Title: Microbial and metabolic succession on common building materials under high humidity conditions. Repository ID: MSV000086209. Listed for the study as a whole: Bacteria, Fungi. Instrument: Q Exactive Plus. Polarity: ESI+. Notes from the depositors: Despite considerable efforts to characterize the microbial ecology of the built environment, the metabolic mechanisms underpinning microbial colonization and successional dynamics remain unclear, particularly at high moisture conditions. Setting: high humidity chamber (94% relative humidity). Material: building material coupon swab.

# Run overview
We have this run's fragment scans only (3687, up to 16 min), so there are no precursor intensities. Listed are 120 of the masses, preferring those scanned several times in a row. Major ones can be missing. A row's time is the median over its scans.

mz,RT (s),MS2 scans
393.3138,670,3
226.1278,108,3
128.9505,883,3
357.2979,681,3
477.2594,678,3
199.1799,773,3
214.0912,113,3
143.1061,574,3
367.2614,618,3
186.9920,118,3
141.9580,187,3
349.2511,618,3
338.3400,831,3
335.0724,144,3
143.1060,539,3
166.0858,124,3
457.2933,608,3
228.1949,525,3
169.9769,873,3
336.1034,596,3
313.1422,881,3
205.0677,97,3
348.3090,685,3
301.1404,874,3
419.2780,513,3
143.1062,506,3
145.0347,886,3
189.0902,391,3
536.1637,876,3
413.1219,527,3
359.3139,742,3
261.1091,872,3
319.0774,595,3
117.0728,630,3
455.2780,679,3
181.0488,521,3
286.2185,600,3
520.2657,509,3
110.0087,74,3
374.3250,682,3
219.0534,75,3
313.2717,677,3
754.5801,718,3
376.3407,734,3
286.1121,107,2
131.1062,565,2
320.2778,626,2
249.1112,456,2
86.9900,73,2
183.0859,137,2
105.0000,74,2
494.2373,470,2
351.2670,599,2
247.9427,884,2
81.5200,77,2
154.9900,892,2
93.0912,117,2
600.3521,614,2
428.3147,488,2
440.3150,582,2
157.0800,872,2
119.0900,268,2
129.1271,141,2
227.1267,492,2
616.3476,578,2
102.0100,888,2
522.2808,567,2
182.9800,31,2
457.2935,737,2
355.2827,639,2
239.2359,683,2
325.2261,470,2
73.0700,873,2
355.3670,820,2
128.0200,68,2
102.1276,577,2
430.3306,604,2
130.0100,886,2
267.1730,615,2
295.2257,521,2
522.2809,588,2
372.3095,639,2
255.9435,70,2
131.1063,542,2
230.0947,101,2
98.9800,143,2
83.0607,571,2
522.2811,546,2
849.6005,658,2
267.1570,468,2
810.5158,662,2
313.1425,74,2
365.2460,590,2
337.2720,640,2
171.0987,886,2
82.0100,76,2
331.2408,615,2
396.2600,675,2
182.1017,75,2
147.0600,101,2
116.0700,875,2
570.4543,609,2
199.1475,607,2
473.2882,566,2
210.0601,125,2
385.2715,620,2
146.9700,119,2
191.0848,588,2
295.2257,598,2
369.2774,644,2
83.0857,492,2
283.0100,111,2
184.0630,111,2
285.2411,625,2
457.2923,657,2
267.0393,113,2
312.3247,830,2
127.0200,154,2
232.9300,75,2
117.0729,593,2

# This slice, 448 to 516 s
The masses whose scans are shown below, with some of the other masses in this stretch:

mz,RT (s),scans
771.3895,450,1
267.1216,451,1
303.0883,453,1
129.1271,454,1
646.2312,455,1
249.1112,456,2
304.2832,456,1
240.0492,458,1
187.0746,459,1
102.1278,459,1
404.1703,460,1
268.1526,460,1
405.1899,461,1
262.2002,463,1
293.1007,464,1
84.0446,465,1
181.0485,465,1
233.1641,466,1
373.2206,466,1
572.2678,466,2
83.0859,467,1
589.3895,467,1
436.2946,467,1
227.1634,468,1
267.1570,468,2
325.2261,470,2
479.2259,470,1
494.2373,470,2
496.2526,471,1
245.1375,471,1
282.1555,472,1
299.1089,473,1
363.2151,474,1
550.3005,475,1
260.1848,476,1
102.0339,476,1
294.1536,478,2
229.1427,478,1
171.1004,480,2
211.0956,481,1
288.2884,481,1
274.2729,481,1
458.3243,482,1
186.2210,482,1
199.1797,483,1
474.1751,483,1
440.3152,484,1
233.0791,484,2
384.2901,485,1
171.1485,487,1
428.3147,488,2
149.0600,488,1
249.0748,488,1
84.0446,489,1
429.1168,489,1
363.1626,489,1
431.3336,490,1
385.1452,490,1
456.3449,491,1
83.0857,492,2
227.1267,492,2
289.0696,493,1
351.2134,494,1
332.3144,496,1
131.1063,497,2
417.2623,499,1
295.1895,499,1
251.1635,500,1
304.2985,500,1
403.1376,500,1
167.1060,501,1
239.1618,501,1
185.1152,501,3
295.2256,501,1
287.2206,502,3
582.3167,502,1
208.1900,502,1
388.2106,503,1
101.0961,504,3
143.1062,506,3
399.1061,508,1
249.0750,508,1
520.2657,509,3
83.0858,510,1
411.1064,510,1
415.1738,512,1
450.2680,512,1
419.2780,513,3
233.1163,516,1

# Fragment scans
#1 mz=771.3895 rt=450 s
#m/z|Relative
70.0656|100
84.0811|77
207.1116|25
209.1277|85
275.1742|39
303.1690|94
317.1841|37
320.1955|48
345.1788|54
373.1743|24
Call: By mass alone: 84.0811 C5H10N+, 70.0656 C4H8N+. Formula: undetermined. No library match.

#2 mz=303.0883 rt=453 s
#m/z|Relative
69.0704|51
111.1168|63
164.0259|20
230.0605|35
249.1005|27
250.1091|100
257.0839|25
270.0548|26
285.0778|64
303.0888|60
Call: Ion C16H16ClN2O2+, likely [M+H]+ of C16H15ClN2O2; structure open.
Candidates for C16H15ClN2O2 [M+H]+, with the chance of each: 8-Chlororugulovasine A, CNC1Cc2c[nH]c3c(Cl)ccc(c23)C12C=C(C)C(=O)O2: 0.49; not listed: 0.51
Peaks: 303.0888 C16H16ClN2O2+ precursor; 285.0778 C16H14ClN2O+ (H2O lost); 270.0548 C15H11ClN2O+•; 257.0839 C15H14ClN2+ (CH2O2 lost); 250.1091 C16H14N2O+•; 249.1005 C16H13N2O+; 230.0605 C13H11ClN2+•; 164.0259 C9H7ClN+; 69.0704 C5H9+

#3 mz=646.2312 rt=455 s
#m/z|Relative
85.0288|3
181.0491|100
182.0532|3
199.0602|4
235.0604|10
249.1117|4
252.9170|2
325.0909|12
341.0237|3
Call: Ion C28H40NO16+, likely [M+NH4]+ of C28H36O16; structure open.
Peaks: 325.0909 C15H17O8+; 235.0604 C12H11O5+; 181.0491 C9H9O4+

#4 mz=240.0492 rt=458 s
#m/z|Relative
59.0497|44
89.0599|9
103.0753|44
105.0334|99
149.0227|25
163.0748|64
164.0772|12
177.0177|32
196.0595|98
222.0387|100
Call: Composition C10H10NO6+; not identified further.
Peaks: 222.0387 C10H8NO5+ (H2O lost); 196.0595 C9H10NO4+ (CO2 lost); 177.0177 C9H5O4+ (CH5NO2 lost); 149.0227 C8H5O3+ (C2H5NO3 lost); 105.0334 C7H5O+

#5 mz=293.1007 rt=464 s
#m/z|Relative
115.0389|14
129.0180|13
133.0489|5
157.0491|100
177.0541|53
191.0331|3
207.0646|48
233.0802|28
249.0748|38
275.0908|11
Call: Ion C15H17O6+, likely [M+H]+ of C15H16O6; structure open.
Peaks: 275.0908 C15H15O5+ (H2O lost); 249.0748 C13H13O5+ (C2H4O lost); 233.0802 C13H13O4+ (C2H4O2 lost); 207.0646 C11H11O4+ (C4H6O2 lost); 177.0541 C10H9O3+; 157.0491 C7H9O4+; 133.0489 C5H9O4+; 129.0180 C5H5O4+; 115.0389 C5H7O3+

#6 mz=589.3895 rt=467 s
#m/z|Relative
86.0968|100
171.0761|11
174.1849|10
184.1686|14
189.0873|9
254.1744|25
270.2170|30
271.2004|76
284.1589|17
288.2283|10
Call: Ion C27H53N6O8+, likely [M+H]+ of C27H52N6O8; structure open.
Peaks: 288.2283 C14H30N3O3+; 271.2004 C14H27N2O3+; 270.2170 C14H28N3O2+; 254.1744 C14H24NO3+; 184.1686 C11H22NO+; 174.1849 C10H24NO+; 171.0761 C7H11N2O3+; 86.0968 C5H12N+

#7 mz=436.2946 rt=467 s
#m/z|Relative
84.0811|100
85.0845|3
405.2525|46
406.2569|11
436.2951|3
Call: Ion C27H38N3O2+, likely [M+H]+ of C27H37N3O2; structure open.
Candidates for C27H37N3O2 [M+H]+, with the chance of each: CNCCN1CCC(c2ccc3[nH]c(-c4ccc(OC)c(OC)c4)c(C(C)C)c3c2)CC1: 0.46; not listed: 0.54
Peaks: 436.2951 C27H38N3O2+ precursor; 405.2525 C26H33N2O2+ (CH5N lost); 84.0811 C5H10N+

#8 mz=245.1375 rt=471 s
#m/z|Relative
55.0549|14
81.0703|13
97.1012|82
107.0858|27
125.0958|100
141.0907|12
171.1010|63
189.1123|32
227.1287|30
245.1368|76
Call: Level 3: related to the [M+H]+ ion of Azelaic acid, O=C(O)CCCCCCCC(=O)O, with +C3H4O (+56.0262 Da). Ion C12H21O5+, neutral C12H20O5. The formula is firmer than the structure.
Peaks: 245.1368 C12H21O5+ precursor; 227.1287 C12H19O4+ (H2O lost); 189.1123 C9H17O4+ (C3H4O lost); 171.1010 C9H15O3+ (C3H6O2 lost); 141.0907 C8H13O2+; 125.0958 C8H13O+; 107.0858 C8H11+; 97.1012 C7H13+; 81.0703 C6H9+; 55.0549 C4H7+

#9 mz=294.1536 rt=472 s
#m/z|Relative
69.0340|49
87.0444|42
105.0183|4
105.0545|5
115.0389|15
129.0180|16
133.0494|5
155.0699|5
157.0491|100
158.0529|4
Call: Ion C12H24NO7+, likely [M+NH4]+ of C12H20O7; structure open.
Candidates for C12H20O7 [M+NH4]+, with the chance of each: 3R-[3R-(3R-Hydroxybutyryloxy)-butyryloxy)buteric acid, CC(O)CC(=O)OC(C)CC(=O)OC(C)CC(=O)O: 0.36; 2-[3-(4-hydroxybutanoyloxy)butanoyloxy]butanoic acid, CCC(OC(=O)CC(C)OC(=O)CCCO)C(=O)O: 0.11; CCOC(=O)COC(=O)CC(C)OC(=O)CC(C)O: 0.04; not listed: 0.49
Peaks: 157.0491 C7H9O4+; 155.0699 C8H11O3+; 133.0494 C5H9O4+; 129.0180 C5H5O4+; 115.0389 C5H7O3+; 105.0545 C4H9O3+; 105.0183 C3H5O4+; 87.0444 C4H7O2+; 69.0340 C4H5O+

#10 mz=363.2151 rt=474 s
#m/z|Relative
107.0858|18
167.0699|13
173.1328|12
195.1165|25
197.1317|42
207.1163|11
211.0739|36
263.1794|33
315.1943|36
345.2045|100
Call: Ion C21H31O5+, likely [M+H]+ of C21H30O5; structure open.
Candidates for C21H30O5 [M+H]+, with the chance of each: Hydrocortisone, CC12CCC(=O)C=C1CCC1C2C(O)CC2(C)C1CCC2(O)C(=O)CO: 0.48; CC12CCC(O)CC1=CCC1C2CCC2(C)C3C4COC3OC(O)C12O4: 0.09; Hirundigenin, CC12OCC3OC4(O)C5CC=C6CC(O)CCC6(C)C5CCC4(CO1)C32: 0.06; CC(=O)C1(O)CCC2C3C(O)C(=O)C4CC(O)C=CC4(C)C3CCC21C: 0.05; not listed: 0.32
Peaks: 345.2045 C21H29O4+ (H2O lost); 315.1943 C20H27O3+ (CH4O2 lost); 263.1794 C20H23+; 197.1317 C15H17+; 195.1165 C15H15+; 173.1328 C13H17+; 167.0699 C9H11O3+; 107.0858 C8H11+

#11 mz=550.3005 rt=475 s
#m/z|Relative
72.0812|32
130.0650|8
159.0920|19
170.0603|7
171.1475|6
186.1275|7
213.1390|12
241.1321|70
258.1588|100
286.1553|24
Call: [M+H]+ of C30H39N5O5; a weak lead is Psegynamide A, CC(C)C(NC(=O)C(N)Cc1c[nH]c2ccccc12)C(=O)NC(C(=O)NC(Cc1ccccc1)C(=O)O)C(C)C or something close to it. Class: Polypeptides.
Peaks: 286.1553 C16H20N3O2+; 258.1588 C15H20N3O+; 213.1390 C14H17N2+; 186.1275 C13H16N+; 170.0603 C11H8NO+; 159.0920 C10H11N2+; 130.0650 C9H8N+; 72.0812 C4H10N+

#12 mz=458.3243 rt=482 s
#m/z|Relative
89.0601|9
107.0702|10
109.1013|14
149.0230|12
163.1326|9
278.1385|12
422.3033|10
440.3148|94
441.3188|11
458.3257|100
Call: Ion formula probably C28H44NO4+.
Peaks: 458.3257 C28H44NO4+ precursor; 440.3148 C28H42NO3+ (H2O lost); 422.3033 C28H40NO2+ (2 H2O lost); 278.1385 C15H20NO4+; 163.1326 C8H19O3+; 149.0230 C8H5O3+; 109.1013 C8H13+; 107.0702 C4H11O3+

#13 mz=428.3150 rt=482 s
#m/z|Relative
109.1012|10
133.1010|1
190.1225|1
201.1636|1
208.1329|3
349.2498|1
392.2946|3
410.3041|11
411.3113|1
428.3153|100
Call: Ion formula probably C27H42NO3+. Class: Prenol lipids.
Candidates for C27H41NO3 [M+H]+, with the chance of each: CC(C)=CC=CC(C)C1CCC2(C)CC3C4=C(CCC12)C(=O)N(CCO)C4CC3(C)O: 0.24; not listed: 0.76
Peaks: 428.3153 C27H42NO3+ precursor; 410.3041 C27H40NO2+ (H2O lost); 392.2946 C27H38NO+ (2 H2O lost); 349.2498 C25H33O+; 208.1329 C12H18NO2+; 201.1636 C15H21+; 190.1225 C12H16NO+; 133.1010 C10H13+; 109.1012 C8H13+

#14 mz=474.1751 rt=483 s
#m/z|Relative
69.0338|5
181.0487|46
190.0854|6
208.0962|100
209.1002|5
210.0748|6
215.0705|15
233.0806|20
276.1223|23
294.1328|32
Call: Candidate ion formulas, none certain: C24H28NO9+, score 0.71. Assuming C24H28NO9+: peaks explained: 294.1328 C15H20NO5+, 276.1223 C15H18NO4+, 233.0806 C13H13O4+, 215.0705 C13H11O3+, 210.0748 C10H12NO4+, 208.0962 C11H14NO3+, 190.0854 C11H12NO2+, 181.0487 C9H9O4+, 69.0338 C4H5O+. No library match.

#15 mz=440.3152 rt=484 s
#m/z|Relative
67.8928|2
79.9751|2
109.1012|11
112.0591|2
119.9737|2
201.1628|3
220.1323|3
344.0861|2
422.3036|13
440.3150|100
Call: Composition C28H42NO3+; not identified further.
Peaks: 440.3150 C28H42NO3+ precursor; 422.3036 C28H40NO2+ (H2O lost); 220.1323 C13H18NO2+; 201.1628 C15H21+; 109.1012 C8H13+

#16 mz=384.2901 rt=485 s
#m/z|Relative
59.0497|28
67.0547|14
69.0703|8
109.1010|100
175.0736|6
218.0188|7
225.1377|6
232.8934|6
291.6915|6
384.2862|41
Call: By mass alone: 109.1010 C8H13+, 69.0703 C5H9+, 67.0547 C5H7+, 59.0497 C3H7O+. Candidate ion formulas, none certain: C25H38NO2+, score 0.46. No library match.

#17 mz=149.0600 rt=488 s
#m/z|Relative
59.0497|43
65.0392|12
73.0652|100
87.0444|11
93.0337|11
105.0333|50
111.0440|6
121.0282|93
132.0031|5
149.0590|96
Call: Composition C9H9O2+; not identified further.
Candidates, with the chance of each: 2-Hydroxyethyl benzoate, O=C(OCCO)c1ccccc1 as [M+H-H2O]+: 0.22; Vinyl benzoate, C=COC(=O)c1ccccc1 as [M+H]+: 0.05; Cinnamic acid, O=C(O)C=Cc1ccccc1 as [M+H]+: 0.04; not listed: 0.69
Peaks: 149.0590 C9H9O2+ precursor; 121.0282 C7H5O2+ (C2H4 lost); 111.0440 C6H7O2+ (C3H2 lost); 105.0333 C7H5O+ (C2H4O lost); 93.0337 C6H5O+ (C3H4O lost); 65.0392 C5H5+ (C4H4O2 lost)

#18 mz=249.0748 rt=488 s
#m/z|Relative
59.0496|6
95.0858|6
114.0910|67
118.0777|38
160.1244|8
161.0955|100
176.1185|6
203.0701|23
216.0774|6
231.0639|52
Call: Ion C13H13O5+, likely [M+H]+ of C13H12O5; structure open.
Peaks: 231.0639 C13H11O4+ (H2O lost); 203.0701 C12H11O3+ (CH2O2 lost); 161.0955 C11H13O+ (C2O4 lost); 118.0777 C9H10+•; 59.0496 C3H7O+

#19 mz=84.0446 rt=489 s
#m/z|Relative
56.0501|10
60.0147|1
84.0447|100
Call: Ion formula probably C4H6NO+. This scan alone may not settle the call.
Peaks: 84.0447 C4H6NO+ precursor; 56.0501 C3H6N+ (CO lost)

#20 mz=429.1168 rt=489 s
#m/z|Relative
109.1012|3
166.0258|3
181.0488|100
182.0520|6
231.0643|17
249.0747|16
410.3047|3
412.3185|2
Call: Ion C22H21O9+, likely [M+H]+ of C22H20O9; structure open.
Candidates, with the chance of each: COc1c(O)c(O)cc(C)c1C(=O)OC1CC2=C(COC(C=CC(=O)O)=C2)C(=O)C1(C)O as [M+H-H2O]+: 0.06; COc1c(O)c(O)cc(C)c1C(=O)OC1(C)C(=O)C=C2C=C(C=CCO)OC=C2C1=O as [M+H]+ (in silico): 0.06; not listed: 0.88
Peaks: 249.0747 C13H13O5+; 231.0643 C13H11O4+; 181.0488 C9H9O4+

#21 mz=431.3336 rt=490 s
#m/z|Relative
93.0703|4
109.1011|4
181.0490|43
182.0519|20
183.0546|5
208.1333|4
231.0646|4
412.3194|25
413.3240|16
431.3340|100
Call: Neutral losses: H2O to 413.3240. By mass alone: 109.1011 C8H13+, 93.0703 C7H9+. Formula: undetermined. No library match.

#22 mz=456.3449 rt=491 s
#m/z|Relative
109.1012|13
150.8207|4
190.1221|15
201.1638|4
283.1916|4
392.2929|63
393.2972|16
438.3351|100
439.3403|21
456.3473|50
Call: Ion C29H46NO3+, likely [M+H]+ of C29H45NO3; structure open.
Candidates for C29H45NO3 [M+H]+, with the chance of each: Ecalcidene, C=C1C(=CC=C2CCCC3(C)C2CCC3C(C)CCC(=O)N2CCCCC2)CC(O)CC1O: 0.32; not listed: 0.68
Peaks: 456.3473 C29H46NO3+ precursor; 438.3351 C29H44NO2+ (H2O lost); 392.2929 C27H38NO+; 190.1221 C12H16NO+; 109.1012 C8H13+

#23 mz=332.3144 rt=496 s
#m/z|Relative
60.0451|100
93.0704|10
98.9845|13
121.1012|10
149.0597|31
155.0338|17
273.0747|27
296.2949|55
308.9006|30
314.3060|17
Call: Ion formula probably C19H42NO3+.
Peaks: 314.3060 C19H40NO2+ (H2O lost); 296.2949 C19H38NO+ (2 H2O lost); 121.1012 C9H13+; 93.0704 C7H9+; 60.0451 C2H6NO+

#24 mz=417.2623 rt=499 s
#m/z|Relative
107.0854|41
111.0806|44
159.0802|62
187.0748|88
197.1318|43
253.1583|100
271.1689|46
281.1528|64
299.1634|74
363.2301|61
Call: Ion formula probably C25H37O5+.
Candidates for C25H36O5 [M+H]+, with the chance of each: 6-epi-Ophiobolin L, CC(C)=CC1CC(C)C2(CCC3(C)CC4C5C(=CCC32)C(=O)OC5(O)CC4(C)O)O1: 0.14; manoalide, CC(=CCCC1=CCC(C2=CC(=O)OC2O)OC1O)CCC1=C(C)CCCC1(C)C: 0.06; not listed: 0.80
Peaks: 363.2301 C25H31O2+ (3 H2O lost); 299.1634 C19H23O3+; 271.1689 C18H23O2+; 253.1583 C18H21O+; 197.1318 C15H17+; 187.0748 C12H11O2+; 159.0802 C11H11O+; 111.0806 C7H11O+; 107.0854 C8H11+

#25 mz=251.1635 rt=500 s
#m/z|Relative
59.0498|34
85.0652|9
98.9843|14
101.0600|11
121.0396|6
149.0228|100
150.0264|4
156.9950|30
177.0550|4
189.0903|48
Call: Ion C15H23O3+, likely [M+H]+ of C15H22O3; structure open. Much of the strong signal is not assigned to this ion.

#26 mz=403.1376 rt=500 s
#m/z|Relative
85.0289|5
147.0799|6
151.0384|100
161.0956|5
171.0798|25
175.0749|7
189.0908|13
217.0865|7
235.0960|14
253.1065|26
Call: Ion C21H23O8+, likely [M+H]+ of C21H22O8; structure open.
Peaks: 253.1065 C13H17O5+; 235.0960 C13H15O4+; 217.0865 C13H13O3+; 189.0908 C12H13O2+; 175.0749 C11H11O2+; 171.0798 C12H11O+; 161.0956 C11H13O+; 151.0384 C8H7O3+; 147.0799 C10H11O+; 85.0289 C4H5O2+

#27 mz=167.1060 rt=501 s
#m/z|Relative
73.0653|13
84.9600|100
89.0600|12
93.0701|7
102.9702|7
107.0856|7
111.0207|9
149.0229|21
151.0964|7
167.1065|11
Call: Composition C10H15O2+; not identified further. Possibly formed in the source. Much of the strong signal is not assigned to this ion.

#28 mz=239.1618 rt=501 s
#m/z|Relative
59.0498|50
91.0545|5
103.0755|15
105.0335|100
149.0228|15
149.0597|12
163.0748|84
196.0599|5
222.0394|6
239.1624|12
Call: Ion C14H23O3+, likely [M+H]+ of C14H22O3; structure open. This scan alone may not settle the call.
Peaks: 239.1624 C14H23O3+ precursor; 105.0335 C7H5O+; 103.0755 C5H11O2+; 91.0545 C7H7+; 59.0498 C3H7O+

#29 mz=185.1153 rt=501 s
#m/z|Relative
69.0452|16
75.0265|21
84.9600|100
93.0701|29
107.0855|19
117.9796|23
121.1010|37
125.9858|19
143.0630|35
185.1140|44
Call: Composition C10H17O3+; not identified further. This scan alone may not settle the call. Much of the strong signal is not assigned to this ion.

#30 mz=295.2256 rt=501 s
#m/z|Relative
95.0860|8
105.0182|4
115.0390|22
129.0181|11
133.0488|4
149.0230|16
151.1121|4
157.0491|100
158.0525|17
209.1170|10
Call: Composition C18H31O3+; not identified further. This scan alone may not settle the call. Much of the strong signal is not assigned to this ion.

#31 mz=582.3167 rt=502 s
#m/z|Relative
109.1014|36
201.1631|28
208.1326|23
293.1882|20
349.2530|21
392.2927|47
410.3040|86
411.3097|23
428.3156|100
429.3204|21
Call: By mass alone: 109.1014 C8H13+. Candidate ion formulas, none certain: C30H49NO8P+, score 0.21. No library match.

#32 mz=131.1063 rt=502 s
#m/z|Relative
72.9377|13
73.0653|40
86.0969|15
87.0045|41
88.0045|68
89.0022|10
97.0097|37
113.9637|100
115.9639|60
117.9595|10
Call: By mass alone: 86.0969 C5H12N+, 73.0653 C4H9O+. Formula: undetermined. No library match.

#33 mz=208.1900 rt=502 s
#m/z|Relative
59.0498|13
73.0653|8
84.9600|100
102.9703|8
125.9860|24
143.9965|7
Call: Ion formula probably C10H26NO3+. This scan alone may not settle the call. Much of the strong signal is not assigned to this ion.

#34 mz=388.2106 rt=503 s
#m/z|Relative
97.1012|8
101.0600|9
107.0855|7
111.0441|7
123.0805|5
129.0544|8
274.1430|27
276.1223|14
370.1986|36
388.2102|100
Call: Ion formula probably C22H30NO5+.
Peaks: 388.2102 C22H30NO5+ precursor; 370.1986 C22H28NO4+ (H2O lost); 276.1223 C15H18NO4+; 274.1430 C16H20NO3+; 129.0544 C6H9O3+; 123.0805 C8H11O+; 111.0441 C6H7O2+; 107.0855 C8H11+; 101.0600 C5H9O2+; 97.1012 C7H13+

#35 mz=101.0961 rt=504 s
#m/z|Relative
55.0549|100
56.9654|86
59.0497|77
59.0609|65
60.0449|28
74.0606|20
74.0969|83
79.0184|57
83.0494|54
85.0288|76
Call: Ion formula probably C6H13O+. This scan alone may not settle the call. Much of the strong signal is not assigned to this ion.

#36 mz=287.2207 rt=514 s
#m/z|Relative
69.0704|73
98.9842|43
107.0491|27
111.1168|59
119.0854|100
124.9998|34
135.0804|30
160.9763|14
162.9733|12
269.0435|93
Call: [M+H]+ of C16H30O4, probably 2,2,4-Trimethyl-1,3-pentadienol diisobutyrate, CC(C)C(=O)OCC(C)(C)C(OC(=O)C(C)C)C(C)C.
Candidates for C16H30O4 [M+H]+, with the chance of each: 2,2,4-Trimethyl-1,3-pentadienol diisobutyrate, CC(C)C(=O)OCC(C)(C)C(OC(=O)C(C)C)C(C)C: 0.76; not listed: 0.24
Peaks: 135.0804 C9H11O+; 119.0854 C9H11+; 111.1168 C8H15+; 107.0491 C7H7O+; 69.0704 C5H9+

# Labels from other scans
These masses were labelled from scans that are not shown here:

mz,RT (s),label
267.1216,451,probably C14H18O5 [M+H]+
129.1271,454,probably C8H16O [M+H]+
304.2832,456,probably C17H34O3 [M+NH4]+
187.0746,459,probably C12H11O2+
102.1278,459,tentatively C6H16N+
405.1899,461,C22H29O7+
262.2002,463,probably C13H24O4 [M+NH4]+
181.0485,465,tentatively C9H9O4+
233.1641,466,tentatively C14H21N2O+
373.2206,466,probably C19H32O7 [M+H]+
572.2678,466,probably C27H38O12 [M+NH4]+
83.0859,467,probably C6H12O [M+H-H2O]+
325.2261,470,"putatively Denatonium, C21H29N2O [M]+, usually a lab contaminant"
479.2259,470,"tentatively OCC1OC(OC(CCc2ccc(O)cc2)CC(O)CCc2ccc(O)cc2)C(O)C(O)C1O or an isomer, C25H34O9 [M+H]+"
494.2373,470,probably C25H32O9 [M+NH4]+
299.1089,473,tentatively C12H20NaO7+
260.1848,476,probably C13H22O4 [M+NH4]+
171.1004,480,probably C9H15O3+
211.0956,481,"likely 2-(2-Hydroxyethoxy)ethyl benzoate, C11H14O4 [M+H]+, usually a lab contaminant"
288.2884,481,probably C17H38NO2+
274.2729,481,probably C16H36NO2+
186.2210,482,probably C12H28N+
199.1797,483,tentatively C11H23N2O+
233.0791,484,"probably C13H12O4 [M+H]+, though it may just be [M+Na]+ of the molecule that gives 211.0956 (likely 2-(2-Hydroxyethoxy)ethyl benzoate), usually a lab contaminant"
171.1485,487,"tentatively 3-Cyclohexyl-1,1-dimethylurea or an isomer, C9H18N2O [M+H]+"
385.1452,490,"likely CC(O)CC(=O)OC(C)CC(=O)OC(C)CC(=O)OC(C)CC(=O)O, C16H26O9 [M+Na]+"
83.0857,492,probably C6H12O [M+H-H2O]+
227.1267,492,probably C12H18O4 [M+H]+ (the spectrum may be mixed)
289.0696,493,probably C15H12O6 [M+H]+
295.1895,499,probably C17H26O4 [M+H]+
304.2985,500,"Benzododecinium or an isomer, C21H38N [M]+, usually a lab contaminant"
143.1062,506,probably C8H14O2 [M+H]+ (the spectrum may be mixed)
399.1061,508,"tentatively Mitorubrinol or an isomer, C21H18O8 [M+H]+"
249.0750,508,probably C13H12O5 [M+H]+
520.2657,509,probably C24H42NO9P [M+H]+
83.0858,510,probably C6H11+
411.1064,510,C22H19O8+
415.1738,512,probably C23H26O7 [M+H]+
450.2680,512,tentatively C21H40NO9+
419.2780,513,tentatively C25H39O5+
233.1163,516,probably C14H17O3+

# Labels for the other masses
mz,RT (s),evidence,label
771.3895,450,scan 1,unknown
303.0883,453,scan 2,probably C16H15ClN2O2 [M+H]+
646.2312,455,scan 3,probably C28H36O16 [M+NH4]+
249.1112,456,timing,probably [M+H-H2O]+ of the molecule that gives 267.1216 (C14H18O5)
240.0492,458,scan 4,C10H10NO6+
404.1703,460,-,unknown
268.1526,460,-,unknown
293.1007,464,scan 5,probably C15H16O6 [M+H]+
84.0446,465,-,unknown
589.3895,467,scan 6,probably C27H52N6O8 [M+H]+
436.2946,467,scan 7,probably C27H37N3O2 [M+H]+
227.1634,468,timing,probably [M+H-H2O]+ of the molecule that gives 262.2002 (C13H24O4)
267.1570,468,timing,probably [M+Na]+ of the molecule that gives 262.2002 (C13H24O4)
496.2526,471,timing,probably [M+NH4]+ of the molecule that gives 479.2259 (C25H34O9)
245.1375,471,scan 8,probably C12H20O5 [M+H]+
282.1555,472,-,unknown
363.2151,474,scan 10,probably C21H30O5 [M+H]+
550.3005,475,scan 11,"tentatively Psegynamide A or an isomer, C30H39N5O5 [M+H]+"
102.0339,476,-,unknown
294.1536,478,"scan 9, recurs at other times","probably C12H20O7 [M+NH4]+ (perhaps background, or a peak's tail)"
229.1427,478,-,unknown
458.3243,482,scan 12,tentatively C28H44NO4+
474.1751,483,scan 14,unknown
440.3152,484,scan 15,C28H42NO3+
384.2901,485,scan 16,unknown
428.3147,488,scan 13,tentatively C27H42NO3+
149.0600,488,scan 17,C9H9O2+
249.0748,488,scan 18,probably C13H12O5 [M+H]+
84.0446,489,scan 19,tentatively C4H6NO+
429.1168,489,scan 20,probably C22H20O9 [M+H]+
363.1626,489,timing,probably [M+H]+ of the molecule that gives 385.1452 (C16H26O9)
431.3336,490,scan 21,unknown
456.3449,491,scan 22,probably C29H45NO3 [M+H]+
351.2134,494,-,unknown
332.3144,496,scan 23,tentatively C19H42NO3+
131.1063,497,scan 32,unknown
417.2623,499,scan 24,tentatively C25H37O5+
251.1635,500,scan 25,probably C15H22O3 [M+H]+ (the spectrum may be mixed)
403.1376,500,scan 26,probably C21H22O8 [M+H]+
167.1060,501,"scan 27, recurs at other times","probably C10H15O2+ (the spectrum may be mixed) (perhaps background, or a peak's tail)"
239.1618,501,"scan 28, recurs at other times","probably C14H22O3 [M+H]+ (perhaps background, or a peak's tail)"
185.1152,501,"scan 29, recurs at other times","probably C10H17O3+ (the spectrum may be mixed) (perhaps background, or a peak's tail)"
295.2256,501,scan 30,probably C18H31O3+ (the spectrum may be mixed)
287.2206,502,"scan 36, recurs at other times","likely 2,2,4-Trimethyl-1,3-pentadienol diisobutyrate, C16H30O4 [M+H]+, usually a lab contaminant (perhaps background, or a peak's tail)"
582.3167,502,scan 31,unknown
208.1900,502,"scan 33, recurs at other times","tentatively C10H26NO3+ (the spectrum may be mixed) (perhaps background, or a peak's tail)"
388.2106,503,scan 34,tentatively C22H30NO5+
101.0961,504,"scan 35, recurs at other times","tentatively C6H13O+ (the spectrum may be mixed) (perhaps background, or a peak's tail)"

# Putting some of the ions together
- At 451 s, 2 masses probably come from one molecule, C14H18O5: 267.1216 [M+H]+ and 249.1112 [M+H-H2O]+.
- At 463 s, 3 masses probably come from one molecule, C13H24O4: 262.2002 [M+NH4]+, 267.1570 [M+Na]+ and 227.1634 [M+H-H2O]+.
- At 470 s, 2 masses probably come from one molecule, tentatively OCC1OC(OC(CCc2ccc(O)cc2)CC(O)CCc2ccc(O)cc2)C(O)C(O)C1O or an isomer (C25H34O9): 479.2259 [M+H]+ and 496.2526 [M+NH4]+.
- At 490 s, 2 masses probably come from one molecule, likely CC(O)CC(=O)OC(C)CC(=O)OC(C)CC(=O)OC(C)CC(=O)O (C16H26O9): 385.1452 [M+Na]+ and 363.1626 [M+H]+.